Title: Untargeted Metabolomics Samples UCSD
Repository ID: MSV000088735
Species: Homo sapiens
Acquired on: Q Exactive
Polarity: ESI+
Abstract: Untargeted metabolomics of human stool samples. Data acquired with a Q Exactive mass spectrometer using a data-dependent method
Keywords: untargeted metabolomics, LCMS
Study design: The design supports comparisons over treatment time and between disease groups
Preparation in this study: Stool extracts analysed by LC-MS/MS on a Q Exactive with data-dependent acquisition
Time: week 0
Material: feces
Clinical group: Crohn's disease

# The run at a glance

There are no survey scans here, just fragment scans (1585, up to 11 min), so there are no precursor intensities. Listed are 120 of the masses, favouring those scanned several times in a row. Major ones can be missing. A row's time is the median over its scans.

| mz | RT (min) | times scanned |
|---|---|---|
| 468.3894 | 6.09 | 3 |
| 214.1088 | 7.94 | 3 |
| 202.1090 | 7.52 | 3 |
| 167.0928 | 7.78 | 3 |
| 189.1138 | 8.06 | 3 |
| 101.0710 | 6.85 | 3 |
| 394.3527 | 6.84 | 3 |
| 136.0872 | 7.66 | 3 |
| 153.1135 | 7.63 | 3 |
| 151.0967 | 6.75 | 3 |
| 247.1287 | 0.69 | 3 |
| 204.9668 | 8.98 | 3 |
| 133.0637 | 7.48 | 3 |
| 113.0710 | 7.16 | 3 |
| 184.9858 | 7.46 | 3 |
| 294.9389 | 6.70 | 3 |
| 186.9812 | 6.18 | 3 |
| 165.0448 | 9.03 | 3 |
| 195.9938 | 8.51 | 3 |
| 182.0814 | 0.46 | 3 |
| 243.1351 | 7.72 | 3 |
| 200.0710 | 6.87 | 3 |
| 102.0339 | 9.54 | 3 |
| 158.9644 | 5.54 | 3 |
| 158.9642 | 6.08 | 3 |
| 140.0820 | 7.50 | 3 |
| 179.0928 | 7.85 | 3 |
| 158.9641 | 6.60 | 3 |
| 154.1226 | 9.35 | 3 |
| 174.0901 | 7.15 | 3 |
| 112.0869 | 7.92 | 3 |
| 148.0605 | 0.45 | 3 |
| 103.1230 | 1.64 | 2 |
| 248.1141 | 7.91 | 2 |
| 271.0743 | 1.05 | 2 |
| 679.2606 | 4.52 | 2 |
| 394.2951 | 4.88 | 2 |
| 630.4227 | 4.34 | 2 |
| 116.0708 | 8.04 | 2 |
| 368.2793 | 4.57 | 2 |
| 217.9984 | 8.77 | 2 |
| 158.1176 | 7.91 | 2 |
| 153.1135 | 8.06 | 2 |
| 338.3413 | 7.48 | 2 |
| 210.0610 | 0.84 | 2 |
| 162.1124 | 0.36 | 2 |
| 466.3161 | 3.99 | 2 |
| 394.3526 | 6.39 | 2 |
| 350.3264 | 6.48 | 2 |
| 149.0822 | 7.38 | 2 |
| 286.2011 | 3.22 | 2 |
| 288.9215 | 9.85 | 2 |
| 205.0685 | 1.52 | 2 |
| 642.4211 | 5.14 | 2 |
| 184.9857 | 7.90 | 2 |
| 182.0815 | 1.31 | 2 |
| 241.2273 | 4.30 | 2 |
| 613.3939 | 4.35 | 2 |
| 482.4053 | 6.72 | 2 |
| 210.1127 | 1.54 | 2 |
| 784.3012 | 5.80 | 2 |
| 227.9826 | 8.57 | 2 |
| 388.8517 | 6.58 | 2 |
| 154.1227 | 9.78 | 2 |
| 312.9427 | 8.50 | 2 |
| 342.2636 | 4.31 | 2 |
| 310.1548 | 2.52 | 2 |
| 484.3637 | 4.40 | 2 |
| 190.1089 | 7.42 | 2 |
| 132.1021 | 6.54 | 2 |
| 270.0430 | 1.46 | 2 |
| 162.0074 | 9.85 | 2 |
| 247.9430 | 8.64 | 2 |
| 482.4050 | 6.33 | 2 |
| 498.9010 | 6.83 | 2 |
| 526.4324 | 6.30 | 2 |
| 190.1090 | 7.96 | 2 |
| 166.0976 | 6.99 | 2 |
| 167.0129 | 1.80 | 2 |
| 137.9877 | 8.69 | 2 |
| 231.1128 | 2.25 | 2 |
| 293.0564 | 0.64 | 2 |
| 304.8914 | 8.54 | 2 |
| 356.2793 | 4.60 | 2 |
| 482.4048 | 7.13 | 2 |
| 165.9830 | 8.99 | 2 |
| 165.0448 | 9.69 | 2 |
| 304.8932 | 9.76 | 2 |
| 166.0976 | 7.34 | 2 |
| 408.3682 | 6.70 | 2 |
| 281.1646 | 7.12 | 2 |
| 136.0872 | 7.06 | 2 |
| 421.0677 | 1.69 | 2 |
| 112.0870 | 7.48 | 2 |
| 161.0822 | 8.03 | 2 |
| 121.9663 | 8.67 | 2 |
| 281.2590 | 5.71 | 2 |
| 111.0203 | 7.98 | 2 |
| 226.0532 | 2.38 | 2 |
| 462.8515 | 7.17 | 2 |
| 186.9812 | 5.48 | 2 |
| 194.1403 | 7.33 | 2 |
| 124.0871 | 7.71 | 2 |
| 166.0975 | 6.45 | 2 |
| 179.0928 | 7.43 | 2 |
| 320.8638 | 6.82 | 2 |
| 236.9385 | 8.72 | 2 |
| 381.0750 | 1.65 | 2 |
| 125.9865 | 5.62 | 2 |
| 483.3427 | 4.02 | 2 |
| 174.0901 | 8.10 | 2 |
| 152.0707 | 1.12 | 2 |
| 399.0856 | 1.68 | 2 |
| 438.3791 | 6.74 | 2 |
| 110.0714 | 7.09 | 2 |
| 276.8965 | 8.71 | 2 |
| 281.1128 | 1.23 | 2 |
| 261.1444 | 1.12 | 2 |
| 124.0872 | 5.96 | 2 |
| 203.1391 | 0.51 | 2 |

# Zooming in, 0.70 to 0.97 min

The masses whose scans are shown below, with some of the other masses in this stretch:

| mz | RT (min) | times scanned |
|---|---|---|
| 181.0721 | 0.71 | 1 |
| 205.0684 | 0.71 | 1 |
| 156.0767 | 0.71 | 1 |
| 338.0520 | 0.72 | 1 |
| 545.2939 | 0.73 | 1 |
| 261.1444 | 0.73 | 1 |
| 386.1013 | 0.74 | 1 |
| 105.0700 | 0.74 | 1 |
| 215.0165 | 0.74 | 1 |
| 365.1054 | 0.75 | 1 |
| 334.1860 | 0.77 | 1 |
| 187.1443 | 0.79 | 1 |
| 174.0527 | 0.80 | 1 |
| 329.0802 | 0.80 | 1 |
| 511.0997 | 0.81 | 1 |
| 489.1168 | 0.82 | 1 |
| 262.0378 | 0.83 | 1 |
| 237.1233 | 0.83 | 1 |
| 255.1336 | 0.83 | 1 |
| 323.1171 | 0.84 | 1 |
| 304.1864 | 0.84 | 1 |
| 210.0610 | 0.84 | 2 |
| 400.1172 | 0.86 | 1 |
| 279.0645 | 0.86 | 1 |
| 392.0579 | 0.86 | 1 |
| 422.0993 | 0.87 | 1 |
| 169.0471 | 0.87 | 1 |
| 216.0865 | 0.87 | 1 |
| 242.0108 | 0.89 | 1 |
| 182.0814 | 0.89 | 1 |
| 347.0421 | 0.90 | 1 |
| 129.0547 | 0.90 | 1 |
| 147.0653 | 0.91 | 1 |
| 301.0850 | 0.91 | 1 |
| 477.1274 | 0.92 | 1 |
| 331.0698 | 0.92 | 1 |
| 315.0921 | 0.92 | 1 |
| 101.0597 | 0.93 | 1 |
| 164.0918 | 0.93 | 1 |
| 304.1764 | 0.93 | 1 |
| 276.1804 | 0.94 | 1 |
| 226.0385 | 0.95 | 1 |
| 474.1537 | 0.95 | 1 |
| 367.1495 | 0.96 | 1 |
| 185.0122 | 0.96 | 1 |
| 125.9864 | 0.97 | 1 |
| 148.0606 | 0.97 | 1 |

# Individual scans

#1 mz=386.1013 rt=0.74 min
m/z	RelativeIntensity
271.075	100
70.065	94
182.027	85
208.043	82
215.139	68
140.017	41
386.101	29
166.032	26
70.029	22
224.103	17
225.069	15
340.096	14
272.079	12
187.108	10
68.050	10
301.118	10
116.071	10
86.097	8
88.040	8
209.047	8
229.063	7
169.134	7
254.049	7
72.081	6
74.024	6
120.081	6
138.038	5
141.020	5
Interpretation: Best ion formula, uncertain: C15H20N3O7S+. Estimated probability 0.58.
Possible structures for C15H19N3O7S [M+H]+ (probability):
CC(=O)Nc1ccc(O)c(SCC(N)C(=O)NC(CC(=O)O)C(=O)O)c1 (in silico) 0.11
not listed 0.89
Peaks:
386.101 C15H20N3O7S+ precursor
340.096 C14H18N3O5S+ loss of CH2O2
271.075 C11H15N2O4S+
254.049 C11H12NO4S+
229.063 C9H13N2O3S+
225.069 C10H13N2O2S+
224.103 C10H14N3O3+
208.043 C10H10NO2S+
187.108 C8H15N2O3+
182.027 C8H8NO2S+
169.134 C9H17N2O+
166.032 C8H8NOS+
140.017 C6H6NOS+
138.038 C7H8NS+
120.081 C8H10N+
116.071 C5H10NO2+
88.040 C3H6NO2+
86.097 C5H12N+
74.024 C2H4NO2+
72.081 C4H10N+
70.065 C4H8N+
70.029 C3H4NO+
68.050 C4H6N+

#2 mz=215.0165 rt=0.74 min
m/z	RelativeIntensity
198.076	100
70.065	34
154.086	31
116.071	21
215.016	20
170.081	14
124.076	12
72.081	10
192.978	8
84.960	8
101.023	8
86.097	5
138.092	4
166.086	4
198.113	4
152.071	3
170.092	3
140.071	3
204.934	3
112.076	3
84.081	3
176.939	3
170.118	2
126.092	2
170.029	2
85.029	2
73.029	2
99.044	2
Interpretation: Small ions: 101.023 C4H5O3+.

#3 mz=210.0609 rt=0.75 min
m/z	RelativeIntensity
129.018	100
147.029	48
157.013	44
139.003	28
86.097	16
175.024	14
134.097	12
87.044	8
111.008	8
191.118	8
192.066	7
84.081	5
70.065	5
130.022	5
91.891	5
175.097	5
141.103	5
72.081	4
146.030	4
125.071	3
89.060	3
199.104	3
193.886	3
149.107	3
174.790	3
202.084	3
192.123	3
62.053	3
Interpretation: Likely Citric acid, O=C(O)CC(O)(CC(=O)O)C(=O)O (C6H8O7, [M+NH4]+). Estimated probability 0.89.
Possible structures for C6H8O7 [M+NH4]+ (probability):
Citric acid, O=C(O)CC(O)(CC(=O)O)C(=O)O 0.89
not listed 0.11
Peaks:
175.024 C6H7O6+ loss of H2O + NH3
157.013 C6H5O5+ loss of 2 H2O + NH3
147.029 C5H7O5+ loss of CH5NO2
129.018 C5H5O4+
111.008 C5H3O3+
87.044 C4H7O2+

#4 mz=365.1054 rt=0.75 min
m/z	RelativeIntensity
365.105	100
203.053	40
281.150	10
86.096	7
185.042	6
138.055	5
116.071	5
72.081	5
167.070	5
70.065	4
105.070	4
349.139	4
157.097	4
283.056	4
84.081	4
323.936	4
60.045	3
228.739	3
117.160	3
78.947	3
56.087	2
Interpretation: Losses from the precursor: C6H10O5 to 203.053, C6H12O6 to 185.042. Small ions: 157.097 C7H13N2O2+, 138.055 C7H8NO2+, 116.071 C5H10NO2+, 105.070 C8H9+, 86.096 C5H12N+, 84.081 C5H10N+, 72.081 C4H10N+, 70.065 C4H8N+, 60.045 C2H6NO+.

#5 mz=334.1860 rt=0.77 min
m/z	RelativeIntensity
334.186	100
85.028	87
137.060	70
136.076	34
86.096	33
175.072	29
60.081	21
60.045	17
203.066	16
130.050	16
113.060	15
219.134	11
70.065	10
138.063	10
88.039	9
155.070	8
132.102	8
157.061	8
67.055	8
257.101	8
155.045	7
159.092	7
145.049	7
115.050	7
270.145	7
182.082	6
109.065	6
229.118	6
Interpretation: Ion C15H28NO7+, likely [M+H]+ of C15H27NO7; structure open. Estimated probability 0.70.
Peaks:
334.186 C15H28NO7+ precursor
182.082 C9H12NO3+
155.070 C8H11O3+
145.049 C6H9O4+
137.060 C8H9O2+
136.076 C8H10NO+
132.102 C6H14NO2+
130.050 C5H8NO3+
113.060 C6H9O2+
109.065 C7H9O+
88.039 C3H6NO2+
86.096 C5H12N+
85.028 C4H5O2+
70.065 C4H8N+
67.055 C5H7+
60.081 C3H10N+
60.045 C2H6NO+

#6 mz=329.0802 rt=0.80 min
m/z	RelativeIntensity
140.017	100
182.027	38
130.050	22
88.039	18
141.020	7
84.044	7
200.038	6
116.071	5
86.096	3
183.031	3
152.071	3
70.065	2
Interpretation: Ion C13H17N2O6S+, likely [M+H]+ of C13H16N2O6S; structure open. Estimated probability 0.95.
Possible structures for C13H16N2O6S [M+H]+ (probability):
CC(=O)Nc1ccc(O)c(S(=O)CC(NC(C)=O)C(=O)O)c1 (in silico) 0.14
not listed 0.86
Peaks:
200.038 C8H10NO3S+
182.027 C8H8NO2S+
140.017 C6H6NOS+
130.050 C5H8NO3+
116.071 C5H10NO2+
88.039 C3H6NO2+
84.044 C4H6NO+

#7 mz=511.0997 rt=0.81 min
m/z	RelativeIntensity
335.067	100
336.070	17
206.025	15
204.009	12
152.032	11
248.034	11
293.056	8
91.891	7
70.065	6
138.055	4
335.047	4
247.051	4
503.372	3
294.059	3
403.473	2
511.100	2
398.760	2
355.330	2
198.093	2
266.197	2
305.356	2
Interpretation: Ion C19H24N2NaO11S+, likely [M+Na]+ of C19H24N2O11S; structure open. Estimated probability 0.91. Class: Carboxylic acids and derivatives. Another ion of the same compound would help confirm this.
Peaks:
511.100 C19H24N2NaO11S+ precursor
335.067 C13H16N2NaO5S+
206.025 C8H9NNaO2S+
152.032 C5H7NNaO3+
70.065 C4H8N+

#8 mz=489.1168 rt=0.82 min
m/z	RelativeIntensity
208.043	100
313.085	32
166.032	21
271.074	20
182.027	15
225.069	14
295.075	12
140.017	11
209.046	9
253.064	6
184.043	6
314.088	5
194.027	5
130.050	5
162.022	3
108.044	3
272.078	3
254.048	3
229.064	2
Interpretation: Appears at about the same time as scan 7, and the two masses fit one molecule, C19H24N2O11S, as [M+Na]+ there and [M+H]+ here. The ion is then C19H25N2O11S+.
Possible structures for C19H24N2O11S [M+H]+ (probability):
CC(=O)Nc1ccc(O)c(SCC(NC(C)=O)C(=O)OC2OC(C(=O)O)C(O)C(O)C2O)c1 (in silico) 0.14
CC(=O)Nc1ccc(OC2OC(C(=O)O)C(O)C(O)C2O)c(SCC(NC(C)=O)C(=O)O)c1 (in silico) 0.09
not listed 0.77
Peaks:
313.085 C13H17N2O5S+
295.075 C13H15N2O4S+
271.074 C11H15N2O4S+
253.064 C11H13N2O3S+
208.043 C10H10NO2S+
194.027 C9H8NO2S+
184.043 C8H10NO2S+
182.027 C8H8NO2S+
166.032 C8H8NOS+
140.017 C6H6NOS+
130.050 C5H8NO3+

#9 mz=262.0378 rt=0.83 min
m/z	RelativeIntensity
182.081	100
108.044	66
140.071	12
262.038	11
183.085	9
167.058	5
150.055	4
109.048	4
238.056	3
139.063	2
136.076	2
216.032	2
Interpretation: The ion is C9H12NO6S+. Estimated probability 1.00.
Peaks:
262.038 C9H12NO6S+ precursor
182.081 C9H12NO3+ loss of SO3
150.055 C8H8NO2+
140.071 C7H10NO2+
108.044 C6H6NO+

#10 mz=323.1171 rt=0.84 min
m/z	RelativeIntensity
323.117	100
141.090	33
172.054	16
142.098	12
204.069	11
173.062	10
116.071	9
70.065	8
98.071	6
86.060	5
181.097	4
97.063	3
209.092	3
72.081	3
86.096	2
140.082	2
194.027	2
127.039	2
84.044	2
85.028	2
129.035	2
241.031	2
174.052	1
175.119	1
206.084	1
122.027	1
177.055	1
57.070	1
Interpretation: Best ion formula, uncertain: C14H19N4O3S+. Estimated probability 0.60.
Peaks:
323.117 C14H19N4O3S+ precursor
209.092 C10H13N2O3+
204.069 C8H14NO3S+
194.027 C9H8NO2S+
181.097 C9H13N2O2+
175.119 C6H15N4O2+
172.054 C6H10N3OS+
142.098 C6H12N3O+
140.082 C6H10N3O+
127.039 C6H7O3+
116.071 C5H10NO2+
98.071 C4H8N3+
86.096 C5H12N+
86.060 C4H8NO+
85.028 C4H5O2+
84.044 C4H6NO+
72.081 C4H10N+
70.065 C4H8N+

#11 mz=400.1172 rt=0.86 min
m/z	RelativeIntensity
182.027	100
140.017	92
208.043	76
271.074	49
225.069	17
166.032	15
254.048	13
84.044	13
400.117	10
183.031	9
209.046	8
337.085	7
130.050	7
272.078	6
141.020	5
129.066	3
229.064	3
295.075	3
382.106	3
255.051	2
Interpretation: Likely CC(=O)Nc1ccc(O)c(SCC(NC(=O)CCC(N)C(=O)O)C(=O)O)c1 (C16H21N3O7S, [M+H]+). Estimated probability 0.76.
Possible structures for C16H21N3O7S [M+H]+ (probability):
CC(=O)Nc1ccc(O)c(SCC(NC(=O)CCC(N)C(=O)O)C(=O)O)c1 0.76
not listed 0.24
Peaks:
400.117 C16H22N3O7S+ precursor
337.085 C15H17N2O5S+ loss of CH5NO2
271.074 C11H15N2O4S+ from *NC(CSc1cc(NC(C)=O)ccc1O)C(=O)O
254.048 C11H12NO4S+ from *C(CSc1cc(NC(C)=O)ccc1O)C(=O)O
225.069 C10H13N2O2S+
208.043 C10H10NO2S+
182.027 C8H8NO2S+ from *Sc1cc(NC(C)=O)ccc1O
166.032 C8H8NOS+
140.017 C6H6NOS+
130.050 C5H8NO3+ from *C(=O)CCC(N)C(=O)O
84.044 C4H6NO+

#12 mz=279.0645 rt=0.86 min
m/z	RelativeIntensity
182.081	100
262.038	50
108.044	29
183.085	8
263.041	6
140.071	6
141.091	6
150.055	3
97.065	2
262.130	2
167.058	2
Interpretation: Ion C9H15N2O6S+, likely [M+NH4]+ of C9H11NO6S; structure open. Estimated probability 0.97.
Possible structures for C9H11NO6S [M+NH4]+ (probability):
(4-acetamido-2-methoxyphenyl) hydrogen sulfate, COc1cc(NC(C)=O)ccc1OS(=O)(=O)O 0.21
COc1ccc(NC(C)=O)cc1OS(=O)(=O)O (in silico) 0.09
2-methoxyacetaminophen sulfate, COc1cc(OS(=O)(=O)O)ccc1NC(C)=O 0.04
not listed 0.66
Peaks:
262.038 C9H12NO6S+ loss of NH3
182.081 C9H12NO3+ loss of H3NO3S
141.091 C8H13O2+
140.071 C7H10NO2+
108.044 C6H6NO+

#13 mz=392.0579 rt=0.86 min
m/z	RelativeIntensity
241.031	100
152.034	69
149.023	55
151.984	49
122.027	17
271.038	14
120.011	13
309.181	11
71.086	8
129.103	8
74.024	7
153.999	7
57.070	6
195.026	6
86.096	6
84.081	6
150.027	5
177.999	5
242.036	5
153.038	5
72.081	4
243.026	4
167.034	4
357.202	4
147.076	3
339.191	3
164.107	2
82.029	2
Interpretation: Ranked ion formulas (unconfirmed): C13H18N3O7S2+ 0.81; C16H15ClN5O3S+ 0.10. Top candidate: [M+H]+ of C13H17N3O7S2. Assuming C13H18N3O7S2+: assigned product ions: 271.038 C10H11N2O5S+, 243.026 C9H11N2O2S2+, 241.031 C6H13N2O4S2+, 177.999 C5H8NO2S2+, 152.034 C7H6NO3+, 149.023 C8H5O3+, 129.103 C6H13N2O+, 122.027 C3H8NO2S+, 120.011 C3H6NO2S+, 86.096 C5H12N+, 84.081 C5H10N+, 74.024 C2H4NO2+, 72.081 C4H10N+, 71.086 C5H11+, 57.070 C4H9+.

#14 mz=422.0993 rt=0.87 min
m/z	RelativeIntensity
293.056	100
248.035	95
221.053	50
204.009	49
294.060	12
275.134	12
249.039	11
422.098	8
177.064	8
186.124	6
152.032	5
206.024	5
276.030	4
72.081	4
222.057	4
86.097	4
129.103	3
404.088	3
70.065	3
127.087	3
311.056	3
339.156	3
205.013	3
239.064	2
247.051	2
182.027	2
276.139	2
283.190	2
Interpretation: Comes out with scan 11, and the two masses fit one molecule, C16H21N3O7S, as [M+H]+ there and [M+Na]+ here. Likely CC(=O)Nc1ccc(O)c(SCC(NC(=O)CCC(N)C(=O)O)C(=O)O)c1 (C16H21N3O7S, [M+Na]+). Another ion of the same compound would help confirm this. Estimated probability 0.72.
Peaks:
422.098 C16H21N3NaO7S+ precursor
293.056 C11H14N2NaO4S+
276.030 C11H11NNaO4S+
221.053 C8H10N2NaO4+
186.124 C8H16N3O2+
177.064 C7H10N2NaO2+
152.032 C5H7NNaO3+
72.081 C4H10N+

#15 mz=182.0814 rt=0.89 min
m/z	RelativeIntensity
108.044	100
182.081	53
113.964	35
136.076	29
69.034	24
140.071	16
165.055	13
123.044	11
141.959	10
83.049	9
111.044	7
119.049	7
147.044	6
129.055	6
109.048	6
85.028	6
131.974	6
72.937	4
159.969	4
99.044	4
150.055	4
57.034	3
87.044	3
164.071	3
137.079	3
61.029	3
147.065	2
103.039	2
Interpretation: Ion C9H12NO3+, likely [M+H]+ of C9H11NO3; structure open. Estimated probability 0.86.
Possible structures for C9H11NO3 [M+H]+ (probability):
Tyrosine, NC(Cc1ccc(O)cc1)C(=O)O 0.48
COC1(O)C=CC(=NC(C)=O)C=C1 0.05
N-(4-hydroxy-3-methoxyphenyl)acetamide, COc1cc(NC(C)=O)ccc1O 0.04
not listed 0.43
Peaks:
182.081 C9H12NO3+ precursor
165.055 C9H9O3+ loss of NH3
147.044 C9H7O2+ loss of H2O + NH3
140.071 C7H10NO2+ loss of C2H2O
136.076 C8H10NO+ loss of CH2O2
129.055 C6H9O3+ loss of C3H3N
123.044 C7H7O2+ loss of C2H5NO
119.049 C8H7O+ loss of CH5NO2
111.044 C6H7O2+ loss of C3H5NO
108.044 C6H6NO+ loss of C3H6O2
85.028 C4H5O2+ loss of C5H7NO
83.049 C5H7O+ loss of C4H5NO2
69.034 C4H5O+

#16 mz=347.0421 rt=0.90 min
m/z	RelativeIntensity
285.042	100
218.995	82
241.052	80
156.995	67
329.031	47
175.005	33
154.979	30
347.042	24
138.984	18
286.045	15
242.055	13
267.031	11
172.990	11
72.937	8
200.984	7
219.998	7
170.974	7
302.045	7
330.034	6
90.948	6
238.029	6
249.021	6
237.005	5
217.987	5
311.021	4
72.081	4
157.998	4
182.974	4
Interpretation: Reads as metal adduct ion. Estimated probability 0.59.

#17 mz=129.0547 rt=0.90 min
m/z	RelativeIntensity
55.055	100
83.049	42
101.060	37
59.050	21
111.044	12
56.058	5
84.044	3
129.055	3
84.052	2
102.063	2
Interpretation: The ion is C6H9O3+. May be an in-source fragment. Estimated probability 1.00.
Peaks:
129.055 C6H9O3+ precursor
111.044 C6H7O2+ loss of H2O
101.060 C5H9O2+ loss of CO
83.049 C5H7O+ loss of CH2O2
59.050 C3H7O+ loss of C3H2O2
55.055 C4H7+ loss of C2H2O3

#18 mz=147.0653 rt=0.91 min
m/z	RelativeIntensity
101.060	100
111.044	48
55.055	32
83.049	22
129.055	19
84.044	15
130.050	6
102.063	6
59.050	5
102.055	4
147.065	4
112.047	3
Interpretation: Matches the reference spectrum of adipic acid. Formula C6H10O4, ion [M+H]+, structure O=C(O)CCCCC(=O)O.
Peaks:
147.065 C6H11O4+ precursor
129.055 C6H9O3+ loss of H2O
111.044 C6H7O2+ loss of 2 H2O
101.060 C5H9O2+ loss of CH2O2
83.049 C5H7O+ loss of CH2O2 + H2O
59.050 C3H7O+ loss of C3H4O3
55.055 C4H7+ loss of C2H4O4

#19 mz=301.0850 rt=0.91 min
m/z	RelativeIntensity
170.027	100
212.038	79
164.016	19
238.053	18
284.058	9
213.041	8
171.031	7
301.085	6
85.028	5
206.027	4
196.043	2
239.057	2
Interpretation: Ion C12H17N2O5S+, likely [M+H]+ of C12H16N2O5S; structure open. Estimated probability 0.70.
Peaks:
301.085 C12H17N2O5S+ precursor
284.058 C12H14NO5S+ loss of NH3
238.053 C11H12NO3S+ loss of CH5NO2
212.038 C9H10NO3S+ loss of C3H7NO2
170.027 C7H8NO2S+
164.016 C8H6NOS+
85.028 C4H5O2+

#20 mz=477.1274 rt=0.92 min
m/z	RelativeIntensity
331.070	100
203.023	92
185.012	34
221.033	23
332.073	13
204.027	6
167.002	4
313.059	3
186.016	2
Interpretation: Reads as metal adduct ion. Estimated probability 0.73.

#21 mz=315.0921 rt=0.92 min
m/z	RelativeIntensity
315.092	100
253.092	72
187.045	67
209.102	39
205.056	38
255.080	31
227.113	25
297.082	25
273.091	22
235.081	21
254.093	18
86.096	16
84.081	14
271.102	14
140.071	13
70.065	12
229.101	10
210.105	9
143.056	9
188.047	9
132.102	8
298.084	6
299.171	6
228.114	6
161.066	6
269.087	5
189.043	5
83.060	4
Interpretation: Losses from the precursor: H2O to 297.082, CO2 to 271.102. Small ions: 86.096 C5H12N+, 84.081 C5H10N+, 83.060 C4H7N2+, 70.065 C4H8N+.

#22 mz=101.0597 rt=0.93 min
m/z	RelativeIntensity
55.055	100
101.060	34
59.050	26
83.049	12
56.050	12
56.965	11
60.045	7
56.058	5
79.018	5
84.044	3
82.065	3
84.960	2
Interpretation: The ion is C5H9O2+. May be an in-source fragment. Estimated probability 1.00.
Peaks:
101.060 C5H9O2+ precursor
83.049 C5H7O+ loss of H2O
59.050 C3H7O+ loss of C2H2O
55.055 C4H7+ loss of CH2O2

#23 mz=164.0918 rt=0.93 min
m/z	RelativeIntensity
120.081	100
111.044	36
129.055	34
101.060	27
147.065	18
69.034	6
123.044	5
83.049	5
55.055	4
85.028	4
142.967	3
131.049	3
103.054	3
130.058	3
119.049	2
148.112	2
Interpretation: Comes out with scan 18, and the two masses fit one molecule, C6H10O4, as [M+H]+ there and [M+NH4]+ here. So this ion is probably C6H14NO4+.
Peaks:
147.065 C6H11O4+ loss of NH3
129.055 C6H9O3+ loss of H2O + NH3
111.044 C6H7O2+ loss of 2 H2O + NH3
101.060 C5H9O2+ loss of CH5NO2
83.049 C5H7O+
69.034 C4H5O+

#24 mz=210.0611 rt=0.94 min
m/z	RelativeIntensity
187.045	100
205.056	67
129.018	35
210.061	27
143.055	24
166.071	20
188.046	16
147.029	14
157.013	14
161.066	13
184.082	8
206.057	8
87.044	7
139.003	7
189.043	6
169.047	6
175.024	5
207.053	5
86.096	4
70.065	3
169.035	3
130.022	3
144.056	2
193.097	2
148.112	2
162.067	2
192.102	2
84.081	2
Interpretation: The ion is C6H12NO7+. A better scan would help confirm this. Much of the strong signal is not assigned to this ion.

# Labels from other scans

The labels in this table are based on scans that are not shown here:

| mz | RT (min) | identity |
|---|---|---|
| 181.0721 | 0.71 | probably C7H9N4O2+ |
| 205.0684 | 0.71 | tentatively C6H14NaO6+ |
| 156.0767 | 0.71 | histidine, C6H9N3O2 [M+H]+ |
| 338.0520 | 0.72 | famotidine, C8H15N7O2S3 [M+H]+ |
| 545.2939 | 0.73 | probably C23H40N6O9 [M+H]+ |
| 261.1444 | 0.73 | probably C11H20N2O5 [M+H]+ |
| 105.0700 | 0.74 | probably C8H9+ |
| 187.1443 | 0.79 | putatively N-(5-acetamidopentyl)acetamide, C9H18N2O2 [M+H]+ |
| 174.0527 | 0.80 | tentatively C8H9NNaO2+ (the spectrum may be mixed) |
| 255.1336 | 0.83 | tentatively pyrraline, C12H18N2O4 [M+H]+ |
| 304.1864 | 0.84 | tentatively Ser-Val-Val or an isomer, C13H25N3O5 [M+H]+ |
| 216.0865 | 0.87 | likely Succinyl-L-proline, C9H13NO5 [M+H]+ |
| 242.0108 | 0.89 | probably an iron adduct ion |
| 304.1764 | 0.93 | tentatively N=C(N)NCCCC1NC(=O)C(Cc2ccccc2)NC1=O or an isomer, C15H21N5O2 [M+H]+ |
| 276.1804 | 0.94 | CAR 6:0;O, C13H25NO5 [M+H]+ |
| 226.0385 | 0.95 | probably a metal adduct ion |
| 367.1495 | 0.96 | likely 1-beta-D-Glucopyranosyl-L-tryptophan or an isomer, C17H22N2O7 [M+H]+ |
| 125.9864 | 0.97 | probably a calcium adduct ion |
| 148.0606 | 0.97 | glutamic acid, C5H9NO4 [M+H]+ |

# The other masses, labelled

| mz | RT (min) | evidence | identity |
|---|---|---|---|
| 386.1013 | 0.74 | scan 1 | tentatively C15H20N3O7S+ |
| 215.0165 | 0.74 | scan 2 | unassigned |
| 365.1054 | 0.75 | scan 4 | unassigned |
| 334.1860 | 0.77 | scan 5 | probably C15H27NO7 [M+H]+ |
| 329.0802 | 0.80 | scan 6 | probably C13H16N2O6S [M+H]+ |
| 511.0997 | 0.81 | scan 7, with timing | probably [M+Na]+ of the molecule that gives 489.1168 (C19H24N2O11S) |
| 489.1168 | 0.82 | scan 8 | probably C19H24N2O11S [M+H]+ |
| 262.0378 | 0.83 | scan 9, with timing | probably [M+H]+ of the molecule that gives 279.0645 (C9H11NO6S) |
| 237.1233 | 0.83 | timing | probably [M+H-H2O]+ of the molecule that gives 255.1336 (tentatively pyrraline) |
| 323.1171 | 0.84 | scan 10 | tentatively C14H19N4O3S+ |
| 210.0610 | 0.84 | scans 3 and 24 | likely Citric acid, C6H8O7 [M+NH4]+ |
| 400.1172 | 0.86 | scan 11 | likely CC(=O)Nc1ccc(O)c(SCC(NC(=O)CCC(N)C(=O)O)C(=O)O)c1, C16H21N3O7S [M+H]+ |
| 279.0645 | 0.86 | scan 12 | probably C9H11NO6S [M+NH4]+ |
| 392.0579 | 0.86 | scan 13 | unassigned |
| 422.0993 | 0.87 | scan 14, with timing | probably [M+Na]+ of the molecule that gives 400.1172 (C16H21N3O7S) |
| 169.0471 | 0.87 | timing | probably [M+Na]+ of the molecule that gives 147.0653 (putatively adipic acid) |
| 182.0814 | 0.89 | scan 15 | probably C9H11NO3 [M+H]+ |
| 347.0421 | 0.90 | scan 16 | probably a metal adduct ion |
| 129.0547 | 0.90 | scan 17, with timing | probably [M+H-H2O]+ of the molecule that gives 147.0653 (putatively adipic acid) |
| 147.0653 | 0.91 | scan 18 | putatively adipic acid, C6H10O4 [M+H]+ |
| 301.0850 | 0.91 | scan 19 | probably C12H16N2O5S [M+H]+ |
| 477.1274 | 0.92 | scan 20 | probably a metal adduct ion |
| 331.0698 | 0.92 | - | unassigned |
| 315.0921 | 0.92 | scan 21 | unassigned |
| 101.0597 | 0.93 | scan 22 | C5H9O2+ |
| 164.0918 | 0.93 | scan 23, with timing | probably [M+NH4]+ of the molecule that gives 147.0653 (putatively adipic acid) |
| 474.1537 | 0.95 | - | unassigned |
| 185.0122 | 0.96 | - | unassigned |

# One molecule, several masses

- At 0.82 min, 2 masses probably come from one molecule, C19H24N2O11S: 489.1168 [M+H]+ and 511.0997 [M+Na]+.
- At 0.83 min, 2 masses probably come from one molecule, tentatively pyrraline (C12H18N2O4): 255.1336 [M+H]+ and 237.1233 [M+H-H2O]+.
- At 0.86 min, 2 masses probably come from one molecule, likely CC(=O)Nc1ccc(O)c(SCC(NC(=O)CCC(N)C(=O)O)C(=O)O)c1 (C16H21N3O7S): 400.1172 [M+H]+ and 422.0993 [M+Na]+.
- At 0.86 min, 2 masses probably come from one molecule, C9H11NO6S: 279.0645 [M+NH4]+ and 262.0378 [M+H]+.
- At 0.91 min, 4 masses probably come from one molecule, putatively adipic acid (C6H10O4): 147.0653 [M+H]+, 169.0471 [M+Na]+, 164.0918 [M+NH4]+ and 129.0547 [M+H-H2O]+.